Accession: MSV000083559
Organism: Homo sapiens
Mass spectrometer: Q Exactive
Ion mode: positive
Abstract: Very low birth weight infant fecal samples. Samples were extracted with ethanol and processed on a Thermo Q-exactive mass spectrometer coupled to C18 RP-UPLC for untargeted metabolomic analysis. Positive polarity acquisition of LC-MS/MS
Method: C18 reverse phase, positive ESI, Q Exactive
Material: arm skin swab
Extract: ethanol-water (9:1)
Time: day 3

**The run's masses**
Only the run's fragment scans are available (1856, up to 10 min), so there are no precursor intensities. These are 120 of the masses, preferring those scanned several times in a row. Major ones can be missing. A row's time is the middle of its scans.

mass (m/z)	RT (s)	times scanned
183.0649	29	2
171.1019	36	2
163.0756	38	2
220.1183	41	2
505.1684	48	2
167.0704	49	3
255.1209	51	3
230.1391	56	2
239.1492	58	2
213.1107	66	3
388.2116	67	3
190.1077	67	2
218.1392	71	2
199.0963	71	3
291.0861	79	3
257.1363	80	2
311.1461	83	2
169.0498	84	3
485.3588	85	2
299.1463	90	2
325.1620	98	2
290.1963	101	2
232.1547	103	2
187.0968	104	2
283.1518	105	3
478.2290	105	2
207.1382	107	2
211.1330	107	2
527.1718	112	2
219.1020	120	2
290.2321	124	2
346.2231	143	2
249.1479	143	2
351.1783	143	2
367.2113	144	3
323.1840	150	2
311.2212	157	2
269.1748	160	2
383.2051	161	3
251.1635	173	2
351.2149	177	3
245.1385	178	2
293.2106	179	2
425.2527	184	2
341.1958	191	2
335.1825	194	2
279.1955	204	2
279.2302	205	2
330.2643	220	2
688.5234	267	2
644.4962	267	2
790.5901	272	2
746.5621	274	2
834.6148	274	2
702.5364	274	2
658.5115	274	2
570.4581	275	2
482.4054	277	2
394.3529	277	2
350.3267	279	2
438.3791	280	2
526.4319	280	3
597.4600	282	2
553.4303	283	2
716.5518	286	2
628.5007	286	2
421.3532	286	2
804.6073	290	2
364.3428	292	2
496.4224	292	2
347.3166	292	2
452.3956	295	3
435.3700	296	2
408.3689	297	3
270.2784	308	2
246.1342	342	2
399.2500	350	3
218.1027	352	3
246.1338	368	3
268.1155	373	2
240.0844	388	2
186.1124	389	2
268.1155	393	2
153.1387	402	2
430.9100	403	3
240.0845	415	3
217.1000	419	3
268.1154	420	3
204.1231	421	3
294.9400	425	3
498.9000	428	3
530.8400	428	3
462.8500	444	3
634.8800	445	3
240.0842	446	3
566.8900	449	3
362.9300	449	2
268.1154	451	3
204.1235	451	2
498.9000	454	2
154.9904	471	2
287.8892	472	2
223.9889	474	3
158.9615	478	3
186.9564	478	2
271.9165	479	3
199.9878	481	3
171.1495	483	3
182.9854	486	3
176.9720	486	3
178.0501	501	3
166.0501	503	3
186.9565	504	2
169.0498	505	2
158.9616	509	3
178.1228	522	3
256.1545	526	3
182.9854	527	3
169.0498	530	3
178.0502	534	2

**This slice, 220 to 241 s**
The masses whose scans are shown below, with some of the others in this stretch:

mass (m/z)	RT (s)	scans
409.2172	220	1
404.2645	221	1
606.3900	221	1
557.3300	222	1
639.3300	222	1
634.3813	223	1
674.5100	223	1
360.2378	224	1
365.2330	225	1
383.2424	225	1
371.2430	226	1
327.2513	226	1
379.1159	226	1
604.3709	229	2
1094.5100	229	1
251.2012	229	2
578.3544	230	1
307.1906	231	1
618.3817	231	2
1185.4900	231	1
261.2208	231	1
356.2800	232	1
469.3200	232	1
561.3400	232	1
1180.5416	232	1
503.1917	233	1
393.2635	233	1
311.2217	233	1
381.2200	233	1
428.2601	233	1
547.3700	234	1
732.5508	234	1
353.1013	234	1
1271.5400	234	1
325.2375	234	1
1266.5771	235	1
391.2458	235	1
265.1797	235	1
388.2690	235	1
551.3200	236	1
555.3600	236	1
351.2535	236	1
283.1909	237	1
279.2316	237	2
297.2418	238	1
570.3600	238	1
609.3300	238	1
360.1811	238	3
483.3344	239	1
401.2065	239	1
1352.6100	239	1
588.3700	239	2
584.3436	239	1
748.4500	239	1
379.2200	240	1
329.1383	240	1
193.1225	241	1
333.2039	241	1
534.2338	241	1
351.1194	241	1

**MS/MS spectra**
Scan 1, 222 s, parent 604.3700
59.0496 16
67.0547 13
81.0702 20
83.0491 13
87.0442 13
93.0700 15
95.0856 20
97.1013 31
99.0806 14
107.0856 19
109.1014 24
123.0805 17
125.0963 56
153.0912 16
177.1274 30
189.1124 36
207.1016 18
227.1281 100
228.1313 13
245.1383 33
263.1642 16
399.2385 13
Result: Best ion formula, uncertain: C30H54NO11+.
Annotated peaks:
  399.2385: C21H35O7+
  263.1642: C16H23O3+
  245.1383: C12H21O5+
  227.1281: C12H19O4+
  207.1016: C12H15O3+
  189.1124: C9H17O4+
  177.1274: C12H17O+
  153.0912: C9H13O2+
  109.1014: C8H13+
  107.0856: C8H11+
  99.0806: C6H11O+
  97.1013: C7H13+
  95.0856: C7H11+
  93.0700: C7H9+
  87.0442: C4H7O2+
  83.0491: C5H7O+
  81.0702: C6H9+
  67.0547: C5H7+
  59.0496: C3H7O+

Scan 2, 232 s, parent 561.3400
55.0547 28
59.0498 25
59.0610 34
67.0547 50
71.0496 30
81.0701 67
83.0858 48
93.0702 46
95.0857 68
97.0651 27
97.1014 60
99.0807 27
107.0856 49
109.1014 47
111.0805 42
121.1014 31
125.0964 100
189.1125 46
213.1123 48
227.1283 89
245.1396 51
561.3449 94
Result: Best ion formula, uncertain: C30H50NaO8+. Another ion of the same compound would help confirm this. (p = 0.71).
Annotated peaks:
  561.3449: C30H50NaO8+ precursor
  245.1396: C12H21O5+
  227.1283: C12H19O4+
  213.1123: C11H17O4+
  189.1125: C9H17O4+
  121.1014: C9H13+
  111.0805: C7H11O+
  109.1014: C8H13+
  107.0856: C8H11+
  99.0807: C6H11O+
  97.1014: C7H13+
  97.0651: C6H9O+
  95.0857: C7H11+
  93.0702: C7H9+
  83.0858: C6H11+
  81.0701: C6H9+
  71.0496: C4H7O+
  67.0547: C5H7+
  59.0498: C3H7O+
  55.0547: C4H7+

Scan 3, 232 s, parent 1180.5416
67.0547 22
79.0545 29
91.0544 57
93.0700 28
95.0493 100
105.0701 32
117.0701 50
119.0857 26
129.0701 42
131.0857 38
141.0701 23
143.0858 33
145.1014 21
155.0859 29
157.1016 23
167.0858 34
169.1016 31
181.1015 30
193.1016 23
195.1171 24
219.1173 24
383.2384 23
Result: Low-mass fragments fit 169.1016 C13H13+, 157.1016 C12H13+, 155.0859 C12H11+, 145.1014 C11H13+, 143.0858 C11H11+, 141.0701 C11H9+, 131.0857 C10H11+, 129.0701 C10H9+, 119.0857 C9H11+, 117.0701 C9H9+, 105.0701 C8H9+, 93.0700 C7H9+, 91.0544 C7H7+, 79.0545 C6H7+, 67.0547 C5H7+. Often a marker: 91.0544 (benzyl or tropylium); isomers are possible.

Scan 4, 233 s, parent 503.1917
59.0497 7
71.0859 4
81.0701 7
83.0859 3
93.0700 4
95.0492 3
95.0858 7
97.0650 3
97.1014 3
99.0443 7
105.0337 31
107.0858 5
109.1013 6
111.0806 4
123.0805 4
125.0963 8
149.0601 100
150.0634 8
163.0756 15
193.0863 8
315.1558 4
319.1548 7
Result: Best ion formula, uncertain: C26H31O10+. This scan alone may not settle the call. (p = 0.75).
Structure candidates for C26H30O10 [M+H]+, most likely first:
  10% O=C(CCC(=O)OCCOCCOC(=O)c1ccccc1)OCCOCCOC(=O)c1ccccc1 (in silico)
  90% not listed
Annotated peaks:
  319.1548: C18H23O5+
  193.0863: C11H13O3+
  163.0756: C10H11O2+
  149.0601: C9H9O2+
  109.1013: C8H13+
  107.0858: C8H11+
  105.0337: C7H5O+
  99.0443: C5H7O2+
  95.0858: C7H11+
  81.0701: C6H9+
  59.0497: C3H7O+

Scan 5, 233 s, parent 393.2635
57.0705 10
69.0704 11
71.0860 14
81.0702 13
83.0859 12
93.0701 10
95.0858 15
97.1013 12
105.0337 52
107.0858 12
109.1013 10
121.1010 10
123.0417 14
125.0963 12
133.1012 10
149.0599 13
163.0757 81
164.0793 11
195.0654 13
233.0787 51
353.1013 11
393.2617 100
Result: Best ion formula, uncertain: C23H37O5+. This scan alone may not settle the call. (p = 0.87).
Annotated peaks:
  393.2617: C23H37O5+ precursor
  195.0654: C10H11O4+
  163.0757: C10H11O2+
  149.0599: C9H9O2+
  133.1012: C10H13+
  121.1010: C9H13+
  109.1013: C8H13+
  107.0858: C8H11+
  105.0337: C7H5O+
  97.1013: C7H13+
  95.0858: C7H11+
  93.0701: C7H9+
  83.0859: C6H11+
  81.0702: C6H9+
  71.0860: C5H11+
  69.0704: C5H9+
  57.0705: C4H9+

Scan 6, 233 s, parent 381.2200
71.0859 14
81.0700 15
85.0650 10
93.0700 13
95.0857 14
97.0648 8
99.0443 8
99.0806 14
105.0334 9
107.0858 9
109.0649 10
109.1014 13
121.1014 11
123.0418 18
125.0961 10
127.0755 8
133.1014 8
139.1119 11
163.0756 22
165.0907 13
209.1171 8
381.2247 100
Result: Low-mass fragments fit 133.1014 C10H13+, 121.1014 C9H13+, 109.1014 C8H13+, 107.0858 C8H11+, 95.0857 C7H11+, 93.0700 C7H9+, 81.0700 C6H9+, 71.0859 C5H11+.

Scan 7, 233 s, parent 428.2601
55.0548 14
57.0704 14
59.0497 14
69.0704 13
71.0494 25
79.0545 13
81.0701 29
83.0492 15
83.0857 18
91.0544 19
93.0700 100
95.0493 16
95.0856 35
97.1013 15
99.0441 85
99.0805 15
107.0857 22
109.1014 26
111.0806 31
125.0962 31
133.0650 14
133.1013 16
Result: Best ion formula, uncertain: C20H39NNaO7+. Another ion of the same compound would help confirm this. (p = 0.69).
Annotated peaks:
  133.1013: C10H13+
  133.0650: C9H9O+
  111.0806: C7H11O+
  109.1014: C8H13+
  107.0857: C8H11+
  99.0805: C6H11O+
  99.0441: C5H7O2+
  97.1013: C7H13+
  95.0856: C7H11+
  95.0493: C6H7O+
  93.0700: C7H9+
  91.0544: C7H7+
  83.0857: C6H11+
  83.0492: C5H7O+
  81.0701: C6H9+
  79.0545: C6H7+
  71.0494: C4H7O+
  69.0704: C5H9+
  59.0497: C3H7O+
  57.0704: C4H9+
  55.0548: C4H7+

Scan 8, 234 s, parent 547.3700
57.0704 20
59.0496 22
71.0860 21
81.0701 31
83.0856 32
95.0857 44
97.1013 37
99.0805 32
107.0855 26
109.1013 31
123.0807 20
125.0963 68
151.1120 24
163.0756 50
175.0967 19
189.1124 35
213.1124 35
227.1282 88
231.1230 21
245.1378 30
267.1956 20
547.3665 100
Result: Low-mass fragments fit 109.1013 C8H13+, 107.0855 C8H11+, 97.1013 C7H13+, 95.0857 C7H11+, 83.0856 C6H11+, 81.0701 C6H9+, 71.0860 C5H11+, 59.0496 C3H7O+, 57.0704 C4H9+.

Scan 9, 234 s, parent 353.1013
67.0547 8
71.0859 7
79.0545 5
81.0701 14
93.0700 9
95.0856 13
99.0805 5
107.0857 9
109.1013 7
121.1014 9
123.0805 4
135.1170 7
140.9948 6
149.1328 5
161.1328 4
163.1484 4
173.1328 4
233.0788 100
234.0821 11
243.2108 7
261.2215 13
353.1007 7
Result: Best ion formula, uncertain: C18H18NaO6+. (p = 0.58).
Annotated peaks:
  353.1007: C18H18NaO6+ precursor
  233.0788: C11H14NaO4+
  135.1170: C10H15+
  121.1014: C9H13+
  109.1013: C8H13+
  107.0857: C8H11+
  99.0805: C6H11O+
  95.0856: C7H11+
  93.0700: C7H9+
  81.0701: C6H9+
  79.0545: C6H7+
  71.0859: C5H11+
  67.0547: C5H7+

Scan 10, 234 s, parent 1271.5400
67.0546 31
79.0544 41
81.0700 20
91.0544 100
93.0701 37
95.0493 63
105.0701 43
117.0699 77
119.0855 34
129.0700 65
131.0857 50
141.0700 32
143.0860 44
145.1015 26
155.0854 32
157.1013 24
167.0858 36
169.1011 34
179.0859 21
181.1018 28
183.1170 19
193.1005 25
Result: Low-mass fragments fit 169.1011 C13H13+, 157.1013 C12H13+, 155.0854 C12H11+, 145.1015 C11H13+, 143.0860 C11H11+, 141.0700 C11H9+, 131.0857 C10H11+, 129.0700 C10H9+, 119.0855 C9H11+, 117.0699 C9H9+, 105.0701 C8H9+, 93.0701 C7H9+, 91.0544 C7H7+, 81.0700 C6H9+, 79.0544 C6H7+, 67.0546 C5H7+. Often a marker: 91.0544 (benzyl or tropylium); isomers are possible.

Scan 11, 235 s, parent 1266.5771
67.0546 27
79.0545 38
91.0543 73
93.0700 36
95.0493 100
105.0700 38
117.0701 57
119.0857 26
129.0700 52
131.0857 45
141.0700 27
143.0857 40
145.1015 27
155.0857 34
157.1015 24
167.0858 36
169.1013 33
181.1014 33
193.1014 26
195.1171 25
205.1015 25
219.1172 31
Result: Low-mass fragments fit 169.1013 C13H13+, 157.1015 C12H13+, 155.0857 C12H11+, 145.1015 C11H13+, 143.0857 C11H11+, 141.0700 C11H9+, 131.0857 C10H11+, 129.0700 C10H9+, 119.0857 C9H11+, 117.0701 C9H9+, 105.0700 C8H9+, 93.0700 C7H9+, 91.0543 C7H7+, 79.0545 C6H7+, 67.0546 C5H7+. Often a marker: 91.0543 (benzyl or tropylium); isomers are possible.

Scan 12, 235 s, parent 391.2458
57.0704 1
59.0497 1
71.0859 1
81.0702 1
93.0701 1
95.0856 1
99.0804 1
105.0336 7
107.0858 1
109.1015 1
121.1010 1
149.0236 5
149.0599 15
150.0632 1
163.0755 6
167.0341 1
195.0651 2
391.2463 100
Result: Likely formula C21H36O5 ([M+Na]+, ion C21H36NaO5+). This scan alone may not settle the call. (p = 0.87).
Annotated peaks:
  391.2463: C21H36NaO5+ precursor
  195.0651: C10H11O4+
  167.0341: C8H7O4+
  163.0755: C10H11O2+
  149.0599: C9H9O2+
  149.0236: C8H5O3+
  121.1010: C9H13+
  109.1015: C8H13+
  107.0858: C8H11+
  105.0336: C7H5O+
  99.0804: C6H11O+
  95.0856: C7H11+
  93.0701: C7H9+
  81.0702: C6H9+
  71.0859: C5H11+
  59.0497: C3H7O+
  57.0704: C4H9+

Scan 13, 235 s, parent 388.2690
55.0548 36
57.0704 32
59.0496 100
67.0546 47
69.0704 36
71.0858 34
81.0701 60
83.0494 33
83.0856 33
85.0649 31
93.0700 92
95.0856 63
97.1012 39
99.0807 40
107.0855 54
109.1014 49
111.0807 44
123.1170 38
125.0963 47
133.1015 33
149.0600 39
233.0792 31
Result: Likely formula C20H34O6 ([M+NH4]+, ion C20H38NO6+). (p = 0.80).
Annotated peaks:
  149.0600: C9H9O2+
  133.1015: C10H13+
  123.1170: C9H15+
  111.0807: C7H11O+
  109.1014: C8H13+
  107.0855: C8H11+
  99.0807: C6H11O+
  97.1012: C7H13+
  95.0856: C7H11+
  93.0700: C7H9+
  85.0649: C5H9O+
  83.0856: C6H11+
  83.0494: C5H7O+
  81.0701: C6H9+
  71.0858: C5H11+
  69.0704: C5H9+
  67.0546: C5H7+
  59.0496: C3H7O+
  57.0704: C4H9+
  55.0548: C4H7+

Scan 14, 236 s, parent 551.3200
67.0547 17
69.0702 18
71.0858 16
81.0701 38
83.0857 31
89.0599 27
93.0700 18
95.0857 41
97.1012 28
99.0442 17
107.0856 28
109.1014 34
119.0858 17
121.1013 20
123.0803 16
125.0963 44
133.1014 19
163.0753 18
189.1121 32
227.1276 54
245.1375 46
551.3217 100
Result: Best ion formula, uncertain: C28H48NaO9+. Another ion of the same compound would help confirm this. (p = 0.65).
Annotated peaks:
  551.3217: C28H48NaO9+ precursor
  227.1276: C12H19O4+
  189.1121: C9H17O4+
  163.0753: C10H11O2+
  133.1014: C10H13+
  121.1013: C9H13+
  119.0858: C9H11+
  109.1014: C8H13+
  107.0856: C8H11+
  99.0442: C5H7O2+
  97.1012: C7H13+
  95.0857: C7H11+
  93.0700: C7H9+
  89.0599: C4H9O2+
  83.0857: C6H11+
  81.0701: C6H9+
  71.0858: C5H11+
  69.0702: C5H9+
  67.0547: C5H7+

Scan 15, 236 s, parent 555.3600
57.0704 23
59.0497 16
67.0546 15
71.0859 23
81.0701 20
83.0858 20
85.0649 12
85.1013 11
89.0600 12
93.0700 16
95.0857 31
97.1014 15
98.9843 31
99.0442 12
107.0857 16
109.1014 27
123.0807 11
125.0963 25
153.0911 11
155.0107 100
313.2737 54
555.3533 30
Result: Low-mass fragments fit 109.1014 C8H13+, 107.0857 C8H11+, 97.1014 C7H13+, 95.0857 C7H11+, 93.0700 C7H9+, 89.0600 C4H9O2+, 85.1013 C6H13+, 83.0858 C6H11+, 81.0701 C6H9+, 71.0859 C5H11+, 67.0546 C5H7+, 59.0497 C3H7O+, 57.0704 C4H9+.

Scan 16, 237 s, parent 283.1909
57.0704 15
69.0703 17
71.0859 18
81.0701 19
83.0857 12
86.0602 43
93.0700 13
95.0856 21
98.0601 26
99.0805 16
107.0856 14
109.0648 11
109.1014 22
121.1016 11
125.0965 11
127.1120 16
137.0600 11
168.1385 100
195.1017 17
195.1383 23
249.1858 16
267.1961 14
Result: Likely formula C16H26O4 ([M+H]+, ion C16H27O4+). This scan alone may not settle the call. (p = 0.87).
Annotated peaks:
  195.1383: C12H19O2+ (loss of C4H8O2)
  195.1017: C11H15O3+ (loss of C5H12O)
  137.0600: C8H9O2+
  127.1120: C8H15O+
  121.1016: C9H13+
  109.1014: C8H13+
  109.0648: C7H9O+
  107.0856: C8H11+
  99.0805: C6H11O+
  95.0856: C7H11+
  93.0700: C7H9+
  83.0857: C6H11+
  81.0701: C6H9+
  71.0859: C5H11+
  69.0703: C5H9+
  57.0704: C4H9+

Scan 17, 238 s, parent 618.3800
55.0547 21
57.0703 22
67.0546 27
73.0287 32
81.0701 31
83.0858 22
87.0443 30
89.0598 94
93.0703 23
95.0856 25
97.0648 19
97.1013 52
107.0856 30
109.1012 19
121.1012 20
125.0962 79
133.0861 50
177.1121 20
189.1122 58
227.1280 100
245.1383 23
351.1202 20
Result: Best ion formula, uncertain: C31H56NO11+.
Annotated peaks:
  245.1383: C12H21O5+
  227.1280: C12H19O4+
  189.1122: C9H17O4+
  177.1121: C8H17O4+
  133.0861: C6H13O3+
  121.1012: C9H13+
  109.1012: C8H13+
  107.0856: C8H11+
  97.1013: C7H13+
  97.0648: C6H9O+
  95.0856: C7H11+
  93.0703: C7H9+
  89.0598: C4H9O2+
  87.0443: C4H7O2+
  83.0858: C6H11+
  81.0701: C6H9+
  73.0287: C3H5O2+
  67.0546: C5H7+
  57.0703: C4H9+
  55.0547: C4H7+

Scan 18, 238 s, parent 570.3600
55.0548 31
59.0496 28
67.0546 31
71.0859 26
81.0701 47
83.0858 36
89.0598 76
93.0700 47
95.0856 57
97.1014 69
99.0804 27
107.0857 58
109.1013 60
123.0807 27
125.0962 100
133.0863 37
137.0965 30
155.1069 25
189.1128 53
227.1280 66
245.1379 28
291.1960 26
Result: Best ion formula, uncertain: C30H53NO7P+. This scan alone may not settle the call. (p = 0.84).
Annotated peaks:
  291.1960: C18H27O3+
  227.1280: C12H19O4+
  189.1128: C9H17O4+
  155.1069: C9H15O2+
  137.0965: C9H13O+
  109.1013: C8H13+
  107.0857: C8H11+
  99.0804: C6H11O+
  97.1014: C7H13+
  95.0856: C7H11+
  93.0700: C7H9+
  83.0858: C6H11+
  81.0701: C6H9+
  71.0859: C5H11+
  67.0546: C5H7+
  59.0496: C3H7O+
  55.0548: C4H7+

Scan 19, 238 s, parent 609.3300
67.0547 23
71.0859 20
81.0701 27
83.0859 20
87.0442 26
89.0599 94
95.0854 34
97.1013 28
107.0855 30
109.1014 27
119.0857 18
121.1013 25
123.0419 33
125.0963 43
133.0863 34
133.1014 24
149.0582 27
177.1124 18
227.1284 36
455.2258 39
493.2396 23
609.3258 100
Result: Low-mass fragments fit 133.1014 C10H13+, 121.1013 C9H13+, 119.0857 C9H11+, 109.1014 C8H13+, 107.0855 C8H11+, 97.1013 C7H13+, 95.0854 C7H11+, 89.0599 C4H9O2+, 87.0442 C4H7O2+, 83.0859 C6H11+, 81.0701 C6H9+, 71.0859 C5H11+, 67.0547 C5H7+. Often a marker: 89.0599 (polyethylene glycol unit); isomers are possible.

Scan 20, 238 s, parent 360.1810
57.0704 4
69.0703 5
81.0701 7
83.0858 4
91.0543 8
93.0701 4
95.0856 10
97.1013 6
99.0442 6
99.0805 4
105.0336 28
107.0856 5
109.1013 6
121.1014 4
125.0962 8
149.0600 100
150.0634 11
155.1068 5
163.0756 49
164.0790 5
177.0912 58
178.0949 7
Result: Likely formula C20H22O5 ([M+NH4]+, ion C20H26NO5+). (p = 0.87).
Structure candidates for C20H22O5 [M+NH4]+, most likely first:
  5% Di(propylene glycol) dibenzoate, CC(COCC(C)OC(=O)c1ccccc1)OC(=O)c1ccccc1
  5% O=C(CCc1ccccc1)OCCOCCOC(=O)c1ccccc1 (in silico)
  90% not listed
Annotated peaks:
  177.0912: C11H13O2+
  163.0756: C10H11O2+
  155.1068: C9H15O2+
  149.0600: C9H9O2+
  121.1014: C9H13+
  109.1013: C8H13+
  107.0856: C8H11+
  105.0336: C7H5O+
  99.0805: C6H11O+
  99.0442: C5H7O2+
  97.1013: C7H13+
  95.0856: C7H11+
  93.0701: C7H9+
  91.0543: C7H7+
  81.0701: C6H9+
  69.0703: C5H9+
  57.0704: C4H9+

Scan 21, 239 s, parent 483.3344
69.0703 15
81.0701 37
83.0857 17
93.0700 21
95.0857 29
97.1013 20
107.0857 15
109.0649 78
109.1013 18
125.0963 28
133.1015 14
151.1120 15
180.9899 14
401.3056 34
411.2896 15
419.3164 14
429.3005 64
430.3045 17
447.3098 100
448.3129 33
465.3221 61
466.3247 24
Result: Best ion formula, uncertain: C27H47O7+. This scan alone may not settle the call. (p = 0.70).
Annotated peaks:
  465.3221: C27H45O6+ (loss of H2O)
  447.3098: C27H43O5+ (loss of 2 H2O)
  429.3005: C27H41O4+ (loss of 3 H2O)
  419.3164: C26H43O4+ (loss of CH2O2 + H2O)
  411.2896: C27H39O3+
  401.3056: C26H41O3+
  151.1120: C10H15O+
  133.1015: C10H13+
  109.1013: C8H13+
  109.0649: C7H9O+
  107.0857: C8H11+
  97.1013: C7H13+
  95.0857: C7H11+
  93.0700: C7H9+
  83.0857: C6H11+
  81.0701: C6H9+
  69.0703: C5H9+

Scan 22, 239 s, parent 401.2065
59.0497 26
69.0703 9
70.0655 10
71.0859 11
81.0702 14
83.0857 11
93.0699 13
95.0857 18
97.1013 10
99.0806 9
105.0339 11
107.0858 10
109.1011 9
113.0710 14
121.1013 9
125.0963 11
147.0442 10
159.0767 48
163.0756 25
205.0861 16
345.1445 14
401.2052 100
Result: Best ion formula, uncertain: C22H29N2O5+. Another ion of the same compound would help confirm this. (p = 0.50).
Annotated peaks:
  401.2052: C22H29N2O5+ precursor
  345.1445: C18H21N2O5+ (loss of C4H8)
  205.0861: C12H13O3+
  163.0756: C10H11O2+
  159.0767: C6H11N2O3+
  147.0442: C9H7O2+
  121.1013: C9H13+
  113.0710: C5H9N2O+
  109.1011: C8H13+
  107.0858: C8H11+
  105.0339: C7H5O+
  99.0806: C6H11O+
  97.1013: C7H13+
  95.0857: C7H11+
  93.0699: C7H9+
  83.0857: C6H11+
  81.0702: C6H9+
  71.0859: C5H11+
  70.0655: C4H8N+
  69.0703: C5H9+
  59.0497: C3H7O+

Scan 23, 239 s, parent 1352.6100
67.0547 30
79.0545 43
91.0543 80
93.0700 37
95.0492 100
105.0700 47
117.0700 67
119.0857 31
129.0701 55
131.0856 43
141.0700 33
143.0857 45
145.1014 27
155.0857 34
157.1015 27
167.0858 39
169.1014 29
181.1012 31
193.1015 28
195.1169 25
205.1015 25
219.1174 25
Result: Low-mass fragments fit 169.1014 C13H13+, 157.1015 C12H13+, 155.0857 C12H11+, 145.1014 C11H13+, 143.0857 C11H11+, 141.0700 C11H9+, 131.0856 C10H11+, 129.0701 C10H9+, 119.0857 C9H11+, 117.0700 C9H9+, 105.0700 C8H9+, 93.0700 C7H9+, 91.0543 C7H7+, 79.0545 C6H7+, 67.0547 C5H7+. Often a marker: 91.0543 (benzyl or tropylium); isomers are possible.

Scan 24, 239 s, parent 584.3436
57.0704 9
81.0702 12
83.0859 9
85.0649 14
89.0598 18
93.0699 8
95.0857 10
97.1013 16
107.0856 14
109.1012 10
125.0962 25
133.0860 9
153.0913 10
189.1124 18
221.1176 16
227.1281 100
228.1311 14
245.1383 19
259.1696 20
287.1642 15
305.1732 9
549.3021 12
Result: Low-mass fragments fit 109.1012 C8H13+, 107.0856 C8H11+, 97.1013 C7H13+, 95.0857 C7H11+, 93.0699 C7H9+, 89.0598 C4H9O2+, 83.0859 C6H11+, 81.0702 C6H9+, 57.0704 C4H9+. Often a marker: 89.0598 (polyethylene glycol unit); isomers are possible. Formula candidates: C30H50NO10+ 0.46.

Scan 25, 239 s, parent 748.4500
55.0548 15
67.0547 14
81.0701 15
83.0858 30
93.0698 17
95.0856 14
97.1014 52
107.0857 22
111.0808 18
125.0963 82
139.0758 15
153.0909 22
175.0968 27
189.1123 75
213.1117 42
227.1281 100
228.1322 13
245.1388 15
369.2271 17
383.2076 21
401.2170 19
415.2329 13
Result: Low-mass fragments fit 107.0857 C8H11+, 97.1014 C7H13+, 95.0856 C7H11+, 93.0698 C7H9+, 83.0858 C6H11+, 81.0701 C6H9+, 67.0547 C5H7+, 55.0548 C4H7+. Formula candidates: C37H66NO14+ 0.16.

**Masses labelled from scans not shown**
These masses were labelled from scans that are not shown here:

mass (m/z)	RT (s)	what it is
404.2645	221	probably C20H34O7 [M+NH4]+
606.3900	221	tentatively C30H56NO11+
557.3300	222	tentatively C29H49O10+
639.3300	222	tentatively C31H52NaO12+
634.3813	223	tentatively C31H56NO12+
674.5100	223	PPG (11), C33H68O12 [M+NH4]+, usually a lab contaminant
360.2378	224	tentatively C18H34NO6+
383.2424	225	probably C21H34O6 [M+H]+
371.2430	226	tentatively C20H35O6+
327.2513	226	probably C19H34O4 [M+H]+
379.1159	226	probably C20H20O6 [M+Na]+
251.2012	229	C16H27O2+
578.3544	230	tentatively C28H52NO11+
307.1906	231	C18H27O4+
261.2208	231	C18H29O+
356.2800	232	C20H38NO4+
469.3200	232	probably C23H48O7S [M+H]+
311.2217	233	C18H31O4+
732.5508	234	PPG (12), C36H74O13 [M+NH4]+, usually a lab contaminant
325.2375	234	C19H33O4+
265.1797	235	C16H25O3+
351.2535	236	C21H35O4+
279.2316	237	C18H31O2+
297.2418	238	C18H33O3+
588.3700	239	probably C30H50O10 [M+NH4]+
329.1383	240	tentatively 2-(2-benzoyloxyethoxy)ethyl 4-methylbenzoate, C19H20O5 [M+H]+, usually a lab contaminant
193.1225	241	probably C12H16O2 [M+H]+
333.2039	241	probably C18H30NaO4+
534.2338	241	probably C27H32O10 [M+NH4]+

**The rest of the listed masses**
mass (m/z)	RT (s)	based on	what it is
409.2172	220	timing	probably [M+Na]+ of the molecule that gives 404.2645 (C20H34O7)
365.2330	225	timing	probably [M+H-H2O]+ of the molecule that gives 383.2424 (C21H34O6)
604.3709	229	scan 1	tentatively C30H54NO11+
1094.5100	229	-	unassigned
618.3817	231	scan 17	tentatively C31H56NO11+
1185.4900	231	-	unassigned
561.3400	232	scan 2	tentatively C30H50NaO8+
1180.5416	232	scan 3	unassigned
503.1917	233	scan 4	tentatively C26H31O10+
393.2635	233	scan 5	tentatively C23H37O5+
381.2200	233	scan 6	unassigned
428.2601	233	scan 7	tentatively C20H39NNaO7+
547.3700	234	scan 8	unassigned
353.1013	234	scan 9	tentatively C18H18NaO6+
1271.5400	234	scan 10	unassigned
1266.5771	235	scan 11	unassigned
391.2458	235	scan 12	probably C21H36O5 [M+Na]+
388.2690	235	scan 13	probably C20H34O6 [M+NH4]+
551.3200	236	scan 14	tentatively C28H48NaO9+
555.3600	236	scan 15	unassigned
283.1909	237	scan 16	probably C16H26O4 [M+H]+
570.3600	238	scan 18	tentatively C30H53NO7P+
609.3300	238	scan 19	unassigned
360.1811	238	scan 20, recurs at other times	probably C20H22O5 [M+NH4]+ (perhaps background, or a peak's tail)
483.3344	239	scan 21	tentatively C27H47O7+
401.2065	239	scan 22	tentatively C22H29N2O5+
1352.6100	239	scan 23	unassigned
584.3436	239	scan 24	unassigned
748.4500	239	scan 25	unassigned
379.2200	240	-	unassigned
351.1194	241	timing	probably [M+Na]+ of the molecule that gives 329.1383 (tentatively 2-(2-benzoyloxyethoxy)ethyl 4-methylbenzoate), usually a lab contaminant

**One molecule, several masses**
- At 221 s, 2 masses probably come from one molecule, C20H34O7: 404.2645 [M+NH4]+ and 409.2172 [M+Na]+.
- At 225 s, 2 masses probably come from one molecule, C21H34O6: 383.2424 [M+H]+ and 365.2330 [M+H-H2O]+.
- At 240 s, 2 masses probably come from one molecule, tentatively 2-(2-benzoyloxyethoxy)ethyl 4-methylbenzoate (C19H20O5), usually a lab contaminant: 329.1383 [M+H]+ and 351.1194 [M+Na]+.